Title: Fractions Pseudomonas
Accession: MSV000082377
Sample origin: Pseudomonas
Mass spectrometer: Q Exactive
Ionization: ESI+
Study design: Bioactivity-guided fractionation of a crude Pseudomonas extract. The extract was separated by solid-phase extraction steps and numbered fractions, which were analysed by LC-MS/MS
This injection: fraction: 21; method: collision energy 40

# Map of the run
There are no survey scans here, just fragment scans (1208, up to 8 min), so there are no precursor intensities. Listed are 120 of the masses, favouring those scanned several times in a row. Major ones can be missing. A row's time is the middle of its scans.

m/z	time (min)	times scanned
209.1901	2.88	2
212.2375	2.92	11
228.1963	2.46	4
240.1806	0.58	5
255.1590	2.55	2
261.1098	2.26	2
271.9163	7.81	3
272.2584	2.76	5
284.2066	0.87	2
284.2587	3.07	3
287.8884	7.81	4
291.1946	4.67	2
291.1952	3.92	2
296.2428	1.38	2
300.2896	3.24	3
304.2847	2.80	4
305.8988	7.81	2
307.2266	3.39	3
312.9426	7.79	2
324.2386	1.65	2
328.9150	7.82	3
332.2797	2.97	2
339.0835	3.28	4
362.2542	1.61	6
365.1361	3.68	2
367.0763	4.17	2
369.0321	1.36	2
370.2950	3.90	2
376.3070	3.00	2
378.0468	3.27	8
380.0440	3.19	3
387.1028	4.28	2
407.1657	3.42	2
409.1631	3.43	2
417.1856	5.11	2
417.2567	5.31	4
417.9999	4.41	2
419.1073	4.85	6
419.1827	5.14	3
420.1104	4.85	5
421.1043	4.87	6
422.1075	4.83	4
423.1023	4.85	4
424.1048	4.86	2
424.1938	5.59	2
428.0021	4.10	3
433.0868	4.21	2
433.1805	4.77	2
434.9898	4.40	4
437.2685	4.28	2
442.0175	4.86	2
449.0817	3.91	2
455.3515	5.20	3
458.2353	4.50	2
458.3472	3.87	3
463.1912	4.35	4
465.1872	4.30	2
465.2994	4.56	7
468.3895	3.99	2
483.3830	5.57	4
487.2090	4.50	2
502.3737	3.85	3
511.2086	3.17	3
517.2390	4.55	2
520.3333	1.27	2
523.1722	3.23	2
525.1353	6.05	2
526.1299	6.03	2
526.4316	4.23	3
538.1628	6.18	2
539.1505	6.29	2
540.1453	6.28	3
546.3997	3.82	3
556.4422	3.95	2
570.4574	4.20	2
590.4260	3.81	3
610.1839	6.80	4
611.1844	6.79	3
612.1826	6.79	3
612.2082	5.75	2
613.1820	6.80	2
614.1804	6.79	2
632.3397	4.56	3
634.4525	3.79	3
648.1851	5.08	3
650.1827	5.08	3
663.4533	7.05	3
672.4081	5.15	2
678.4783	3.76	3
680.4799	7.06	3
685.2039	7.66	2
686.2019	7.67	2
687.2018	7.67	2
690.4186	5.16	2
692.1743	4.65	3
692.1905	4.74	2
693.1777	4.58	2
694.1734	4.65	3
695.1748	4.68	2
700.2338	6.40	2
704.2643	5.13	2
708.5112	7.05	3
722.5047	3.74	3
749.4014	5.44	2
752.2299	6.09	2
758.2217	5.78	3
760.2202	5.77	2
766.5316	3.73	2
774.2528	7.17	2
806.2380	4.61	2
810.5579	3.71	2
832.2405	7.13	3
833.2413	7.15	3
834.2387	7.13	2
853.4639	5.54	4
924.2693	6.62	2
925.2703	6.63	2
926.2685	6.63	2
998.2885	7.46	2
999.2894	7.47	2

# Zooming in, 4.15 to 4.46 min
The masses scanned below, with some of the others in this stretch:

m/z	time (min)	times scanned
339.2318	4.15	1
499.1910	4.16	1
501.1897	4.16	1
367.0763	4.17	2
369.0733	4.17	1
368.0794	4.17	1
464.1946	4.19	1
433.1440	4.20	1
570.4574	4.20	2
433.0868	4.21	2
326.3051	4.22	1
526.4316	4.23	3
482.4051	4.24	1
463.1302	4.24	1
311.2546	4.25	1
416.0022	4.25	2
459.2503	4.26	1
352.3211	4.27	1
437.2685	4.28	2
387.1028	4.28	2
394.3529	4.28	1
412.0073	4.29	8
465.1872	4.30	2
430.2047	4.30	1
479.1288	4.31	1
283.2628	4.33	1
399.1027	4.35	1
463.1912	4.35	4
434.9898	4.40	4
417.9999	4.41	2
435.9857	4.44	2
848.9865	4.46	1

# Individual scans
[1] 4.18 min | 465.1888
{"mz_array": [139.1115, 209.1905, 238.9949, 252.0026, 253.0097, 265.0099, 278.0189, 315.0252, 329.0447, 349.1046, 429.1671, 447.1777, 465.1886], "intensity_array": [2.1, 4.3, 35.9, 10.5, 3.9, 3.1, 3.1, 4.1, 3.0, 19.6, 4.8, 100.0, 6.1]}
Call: Mass differences fit H2O to 447.1777. Tentative formulas, best first: C25H30NaO7+, score 0.62; C22H34KO8+, score 0.09; C21H34ClO9+, score 0.08. If right, neutral C25H30O7, [M+Na]+. Under C25H30NaO7+: fragments: 447.1777 C25H28NaO6+, 349.1046 C19H18NaO5+, 209.1905 C14H25O+. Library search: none.

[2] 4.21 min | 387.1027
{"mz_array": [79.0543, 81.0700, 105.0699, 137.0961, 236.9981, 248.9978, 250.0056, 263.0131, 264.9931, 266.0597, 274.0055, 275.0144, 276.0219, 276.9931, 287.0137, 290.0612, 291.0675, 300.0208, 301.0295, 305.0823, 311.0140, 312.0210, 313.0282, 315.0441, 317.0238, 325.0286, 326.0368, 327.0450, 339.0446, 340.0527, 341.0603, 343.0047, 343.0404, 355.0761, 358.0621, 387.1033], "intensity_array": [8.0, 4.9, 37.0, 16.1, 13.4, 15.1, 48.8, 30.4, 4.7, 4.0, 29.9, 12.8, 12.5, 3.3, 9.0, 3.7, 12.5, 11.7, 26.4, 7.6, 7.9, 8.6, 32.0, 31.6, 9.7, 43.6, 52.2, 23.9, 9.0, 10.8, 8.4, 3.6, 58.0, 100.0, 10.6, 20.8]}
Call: Mass differences fit CH4O to 355.0761. Low-mass fragments fit 137.0961 C9H13O+, 105.0699 C8H9+, 79.0543 C6H7+. Tentative formulas, best first: C21H21Cl2N2O+, score 0.43. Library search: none.

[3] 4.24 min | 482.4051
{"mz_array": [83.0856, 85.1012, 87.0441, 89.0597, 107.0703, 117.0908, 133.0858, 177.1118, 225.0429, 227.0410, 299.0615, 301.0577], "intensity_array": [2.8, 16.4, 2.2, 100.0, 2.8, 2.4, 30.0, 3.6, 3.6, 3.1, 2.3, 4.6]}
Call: Likely formula C25H52O7 ([M+NH4]+, ion C25H56NO7+). Class: Organooxygen compounds.
Peaks: m/z 85.1012 C6H13+

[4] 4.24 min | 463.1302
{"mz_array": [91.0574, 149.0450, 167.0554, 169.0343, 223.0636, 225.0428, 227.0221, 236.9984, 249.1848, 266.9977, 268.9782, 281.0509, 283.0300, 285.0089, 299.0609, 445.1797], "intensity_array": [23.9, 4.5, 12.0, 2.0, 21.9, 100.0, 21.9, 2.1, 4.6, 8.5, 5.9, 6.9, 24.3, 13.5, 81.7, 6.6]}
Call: Reads as siloxane background ion.

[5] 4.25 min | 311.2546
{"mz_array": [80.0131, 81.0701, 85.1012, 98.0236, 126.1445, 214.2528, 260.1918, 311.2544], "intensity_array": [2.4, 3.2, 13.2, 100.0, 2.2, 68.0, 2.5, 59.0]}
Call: Low-mass fragments fit 98.0236 C4H4NO2+, 85.1012 C6H13+. No confident formula. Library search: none.

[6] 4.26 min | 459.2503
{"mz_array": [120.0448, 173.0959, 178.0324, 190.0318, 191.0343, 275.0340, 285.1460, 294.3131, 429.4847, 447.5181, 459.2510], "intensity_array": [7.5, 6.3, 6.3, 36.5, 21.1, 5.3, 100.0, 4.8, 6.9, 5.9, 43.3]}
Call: Tentative composition C28H36NaO4+. Another ion of the same compound would help confirm this.
Peaks: m/z 173.0959 C12H13O+ | m/z 191.0343 C10H7O4+ | m/z 285.1460 C16H22NaO3+ | m/z 459.2510 C28H36NaO4+ (precursor)

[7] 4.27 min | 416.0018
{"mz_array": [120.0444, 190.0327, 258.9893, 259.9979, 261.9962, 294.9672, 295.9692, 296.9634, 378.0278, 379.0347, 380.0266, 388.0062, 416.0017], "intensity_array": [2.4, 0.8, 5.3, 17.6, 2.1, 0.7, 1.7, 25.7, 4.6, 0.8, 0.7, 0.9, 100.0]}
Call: Tentative formulas, best first: C16H15ClNO6S2+, score 0.10. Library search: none.

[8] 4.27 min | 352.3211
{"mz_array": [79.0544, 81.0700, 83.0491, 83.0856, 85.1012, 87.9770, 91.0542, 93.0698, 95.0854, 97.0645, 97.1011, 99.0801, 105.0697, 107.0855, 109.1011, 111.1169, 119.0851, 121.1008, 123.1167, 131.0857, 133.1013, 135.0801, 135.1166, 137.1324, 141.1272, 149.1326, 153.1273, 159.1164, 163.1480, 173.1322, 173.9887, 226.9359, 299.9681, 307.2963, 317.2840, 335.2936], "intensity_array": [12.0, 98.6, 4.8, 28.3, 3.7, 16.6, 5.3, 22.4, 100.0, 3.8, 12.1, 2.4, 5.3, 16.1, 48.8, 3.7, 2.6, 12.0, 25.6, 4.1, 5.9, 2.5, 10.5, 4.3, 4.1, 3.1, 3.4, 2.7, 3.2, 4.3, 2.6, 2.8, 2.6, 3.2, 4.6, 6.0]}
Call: Likely formula C22H38O2 ([M+NH4]+, ion C22H42NO2+).
Peaks: m/z 79.0544 C6H7+ | m/z 81.0700 C6H9+ | m/z 83.0491 C5H7O+ | m/z 83.0856 C6H11+ | m/z 91.0542 C7H7+ | m/z 93.0698 C7H9+ | m/z 95.0854 C7H11+ | m/z 97.1011 C7H13+ | m/z 105.0697 C8H9+ | m/z 107.0855 C8H11+ | m/z 109.1011 C8H13+ | m/z 121.1008 C9H13+ | m/z 123.1167 C9H15+ | m/z 131.0857 C10H11+ | m/z 133.1013 C10H13+ | m/z 135.1166 C10H15+ | m/z 137.1324 C10H17+ | m/z 141.1272 C9H17O+ | m/z 173.1322 C13H17+ | m/z 317.2840 C22H37O+ (H2O + NH3 lost) | m/z 335.2936 C22H39O2+ (NH3 lost)

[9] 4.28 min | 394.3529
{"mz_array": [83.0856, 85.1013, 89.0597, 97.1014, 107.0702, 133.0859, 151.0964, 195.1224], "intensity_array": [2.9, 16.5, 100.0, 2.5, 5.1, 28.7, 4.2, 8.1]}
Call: Likely formula C21H44O5 ([M+NH4]+, ion C21H48NO5+). Class: Organooxygen compounds.
Peaks: m/z 85.1013 C6H13+ | m/z 107.0702 C4H11O3+ | m/z 151.0964 C6H15O4+ | m/z 195.1224 C8H19O5+
Ranked candidates for C21H44O5 [M+NH4]+: 2-[2-[2-(2-tridecoxyethoxy)ethoxy]ethoxy]ethanol, CCCCCCCCCCCCCOCCOCCOCCOCCO: 9% | 2-[2-[2-(2-tridecan-7-yloxyethoxy)ethoxy]ethoxy]ethanol, CCCCCCC(CCCCCC)OCCOCCOCCOCCO: 6% | CCCCCCCCCCCC(C)OCCOCCOCCOCCO (in silico): 4% | none of these: 81%

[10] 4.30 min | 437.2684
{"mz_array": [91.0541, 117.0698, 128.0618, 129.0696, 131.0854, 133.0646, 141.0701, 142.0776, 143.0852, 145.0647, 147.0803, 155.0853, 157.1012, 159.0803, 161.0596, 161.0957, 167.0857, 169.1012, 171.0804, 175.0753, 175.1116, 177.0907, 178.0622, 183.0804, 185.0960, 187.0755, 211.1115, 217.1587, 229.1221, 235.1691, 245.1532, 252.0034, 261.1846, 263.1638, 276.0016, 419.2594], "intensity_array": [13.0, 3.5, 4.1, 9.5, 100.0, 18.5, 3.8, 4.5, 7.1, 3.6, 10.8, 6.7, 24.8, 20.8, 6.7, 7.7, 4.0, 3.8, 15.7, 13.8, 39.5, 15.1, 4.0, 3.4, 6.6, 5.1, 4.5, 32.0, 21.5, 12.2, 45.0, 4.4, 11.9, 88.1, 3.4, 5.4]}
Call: Tentative composition C28H37O4+.
Peaks: m/z 91.0541 C7H7+ | m/z 129.0696 C10H9+ | m/z 131.0854 C10H11+ | m/z 133.0646 C9H9O+ | m/z 143.0852 C11H11+ | m/z 147.0803 C10H11O+ | m/z 155.0853 C12H11+ | m/z 157.1012 C12H13+ | m/z 159.0803 C11H11O+ | m/z 161.0596 C10H9O2+ | m/z 161.0957 C11H13O+ | m/z 171.0804 C12H11O+ | m/z 175.0753 C11H11O2+ | m/z 175.1116 C12H15O+ | m/z 177.0907 C11H13O2+ | m/z 185.0960 C13H13O+ | m/z 187.0755 C12H11O2+ | m/z 211.1115 C15H15O+ | m/z 217.1587 C15H21O+ | m/z 229.1221 C15H17O2+ | m/z 235.1691 C15H23O2+ | m/z 245.1532 C16H21O2+ | m/z 261.1846 C17H25O2+ | m/z 263.1638 C16H23O3+ | m/z 419.2594 C28H35O3+ (H2O lost)

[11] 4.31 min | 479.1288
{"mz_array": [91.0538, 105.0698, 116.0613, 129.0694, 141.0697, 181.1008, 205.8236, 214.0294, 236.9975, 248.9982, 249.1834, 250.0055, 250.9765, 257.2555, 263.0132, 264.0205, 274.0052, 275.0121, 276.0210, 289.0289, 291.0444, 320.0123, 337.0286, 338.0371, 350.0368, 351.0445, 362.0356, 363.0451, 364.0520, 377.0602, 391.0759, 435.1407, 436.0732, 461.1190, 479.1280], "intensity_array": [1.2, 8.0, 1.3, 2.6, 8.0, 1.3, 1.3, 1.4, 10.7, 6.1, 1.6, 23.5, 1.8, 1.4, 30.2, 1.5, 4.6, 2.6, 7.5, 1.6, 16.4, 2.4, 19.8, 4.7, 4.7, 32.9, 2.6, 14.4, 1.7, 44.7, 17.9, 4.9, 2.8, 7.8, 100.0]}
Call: Mass differences fit H2O to 461.1190. Low-mass fragments fit 141.0697 C11H9+, 129.0694 C10H9+, 105.0698 C8H9+. No confident formula. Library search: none.

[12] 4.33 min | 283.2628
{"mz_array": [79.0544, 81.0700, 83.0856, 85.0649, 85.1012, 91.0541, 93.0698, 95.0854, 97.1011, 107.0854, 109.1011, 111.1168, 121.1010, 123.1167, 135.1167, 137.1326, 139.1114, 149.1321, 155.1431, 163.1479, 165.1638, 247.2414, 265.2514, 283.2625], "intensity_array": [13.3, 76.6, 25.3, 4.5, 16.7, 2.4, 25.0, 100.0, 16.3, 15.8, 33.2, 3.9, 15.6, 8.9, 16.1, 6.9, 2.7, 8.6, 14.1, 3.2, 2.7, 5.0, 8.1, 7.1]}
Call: Level 3: C18H34O2 | [M+H]+ | FA 18:1 or isomer. The chain is known only by its carbons and double bonds. Compound class: fatty acid.
Peaks: m/z 79.0544 C6H7+ | m/z 81.0700 C6H9+ | m/z 83.0856 C6H11+ | m/z 85.0649 C5H9O+ | m/z 85.1012 C6H13+ | m/z 93.0698 C7H9+ | m/z 95.0854 C7H11+ | m/z 97.1011 C7H13+ | m/z 107.0854 C8H11+ | m/z 109.1011 C8H13+ | m/z 111.1168 C8H15+ | m/z 121.1010 C9H13+ | m/z 123.1167 C9H15+ | m/z 135.1167 C10H15+ | m/z 137.1326 C10H17+ | m/z 139.1114 C9H15O+ | m/z 149.1321 C11H17+ | m/z 155.1431 C10H19O+ | m/z 247.2414 C18H31+ (2 H2O lost) | m/z 265.2514 C18H33O+ (H2O lost) | m/z 283.2625 C18H35O2+ (precursor)

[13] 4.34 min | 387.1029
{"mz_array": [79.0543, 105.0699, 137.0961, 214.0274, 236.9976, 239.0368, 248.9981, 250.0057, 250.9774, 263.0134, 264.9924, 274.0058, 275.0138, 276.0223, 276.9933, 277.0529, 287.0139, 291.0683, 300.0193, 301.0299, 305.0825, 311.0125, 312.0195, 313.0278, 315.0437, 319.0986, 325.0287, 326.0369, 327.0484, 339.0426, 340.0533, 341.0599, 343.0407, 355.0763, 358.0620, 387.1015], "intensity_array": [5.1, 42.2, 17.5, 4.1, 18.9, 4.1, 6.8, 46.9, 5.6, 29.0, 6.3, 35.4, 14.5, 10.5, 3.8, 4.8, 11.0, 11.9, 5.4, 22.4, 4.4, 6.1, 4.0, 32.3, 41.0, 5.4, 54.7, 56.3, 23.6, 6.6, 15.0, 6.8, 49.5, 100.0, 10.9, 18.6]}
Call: Mass differences fit CH4O to 355.0763. Low-mass fragments fit 137.0961 C9H13O+, 105.0699 C8H9+, 79.0543 C6H7+. Tentative formulas, best first: C24H16FO4+, score 0.38. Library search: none.

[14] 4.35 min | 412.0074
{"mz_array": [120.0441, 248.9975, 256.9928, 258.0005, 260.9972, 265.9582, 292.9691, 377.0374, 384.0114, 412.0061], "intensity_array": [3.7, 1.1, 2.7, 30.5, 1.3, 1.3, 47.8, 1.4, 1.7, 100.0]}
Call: Likely formula C20H11Cl2N3OS ([M+H]+, ion C20H12Cl2N3OS+). Class: Quinolines and derivatives.
Peaks: m/z 120.0441 C7H6NO+ | m/z 292.9691 C13H7Cl2N2S+ | m/z 412.0061 C20H12Cl2N3OS+ (precursor)
Ranked candidates for C20H11Cl2N3OS [M+H]+: Pyonitrin D, Oc1ccccc1-c1nc(-c2nc3c(Cl)cccc3c3c(Cl)c[nH]c23)cs1: 49% | Oc1ccccc1-c1nc(-c2nc3c(Cl)cc(Cl)cc3c3cc[nH]c23)cs1 (in silico): 6% | none of these: 45%

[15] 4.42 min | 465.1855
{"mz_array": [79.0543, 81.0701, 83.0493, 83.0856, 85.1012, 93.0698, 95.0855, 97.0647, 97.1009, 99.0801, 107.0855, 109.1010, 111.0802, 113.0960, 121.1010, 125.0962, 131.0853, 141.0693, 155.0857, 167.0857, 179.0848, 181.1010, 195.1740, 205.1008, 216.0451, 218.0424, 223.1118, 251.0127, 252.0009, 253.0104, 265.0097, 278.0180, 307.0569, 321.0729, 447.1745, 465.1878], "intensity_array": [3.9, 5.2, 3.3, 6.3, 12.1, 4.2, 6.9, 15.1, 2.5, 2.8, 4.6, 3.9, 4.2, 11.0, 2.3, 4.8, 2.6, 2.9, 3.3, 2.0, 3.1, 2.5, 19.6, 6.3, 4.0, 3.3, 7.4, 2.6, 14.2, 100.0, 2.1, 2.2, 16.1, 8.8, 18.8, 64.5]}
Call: Mass differences fit H2O to 447.1745. Low-mass fragments fit 113.0960 C7H13O+, 97.0647 C6H9O+, 95.0855 C7H11+, 85.1012 C6H13+, 83.0856 C6H11+, 81.0701 C6H9+. No confident formula. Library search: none.

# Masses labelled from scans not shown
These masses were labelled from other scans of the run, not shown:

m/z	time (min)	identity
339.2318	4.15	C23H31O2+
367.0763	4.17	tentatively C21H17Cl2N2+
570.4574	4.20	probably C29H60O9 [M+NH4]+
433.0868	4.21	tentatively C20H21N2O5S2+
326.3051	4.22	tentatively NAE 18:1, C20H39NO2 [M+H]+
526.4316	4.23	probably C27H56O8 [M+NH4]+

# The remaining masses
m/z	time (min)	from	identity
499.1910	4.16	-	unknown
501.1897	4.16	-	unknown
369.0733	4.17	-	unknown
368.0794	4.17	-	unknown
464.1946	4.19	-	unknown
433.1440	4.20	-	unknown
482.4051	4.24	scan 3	probably C25H52O7 [M+NH4]+
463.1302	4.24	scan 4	probably a siloxane background ion
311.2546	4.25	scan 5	unknown
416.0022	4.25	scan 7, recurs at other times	unknown (perhaps background, or a peak's tail)
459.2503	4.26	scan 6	tentatively C28H36NaO4+
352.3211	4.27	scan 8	probably C22H38O2 [M+NH4]+
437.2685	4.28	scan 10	tentatively C28H37O4+
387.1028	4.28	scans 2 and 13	unknown
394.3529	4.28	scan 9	probably C21H44O5 [M+NH4]+
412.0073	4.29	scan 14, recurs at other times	probably C20H11Cl2N3OS [M+H]+ (perhaps background, or a peak's tail)
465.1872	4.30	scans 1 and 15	unknown
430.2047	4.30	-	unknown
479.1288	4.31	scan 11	unknown
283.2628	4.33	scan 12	tentatively FA 18:1 or an isomer, C18H34O2 [M+H]+
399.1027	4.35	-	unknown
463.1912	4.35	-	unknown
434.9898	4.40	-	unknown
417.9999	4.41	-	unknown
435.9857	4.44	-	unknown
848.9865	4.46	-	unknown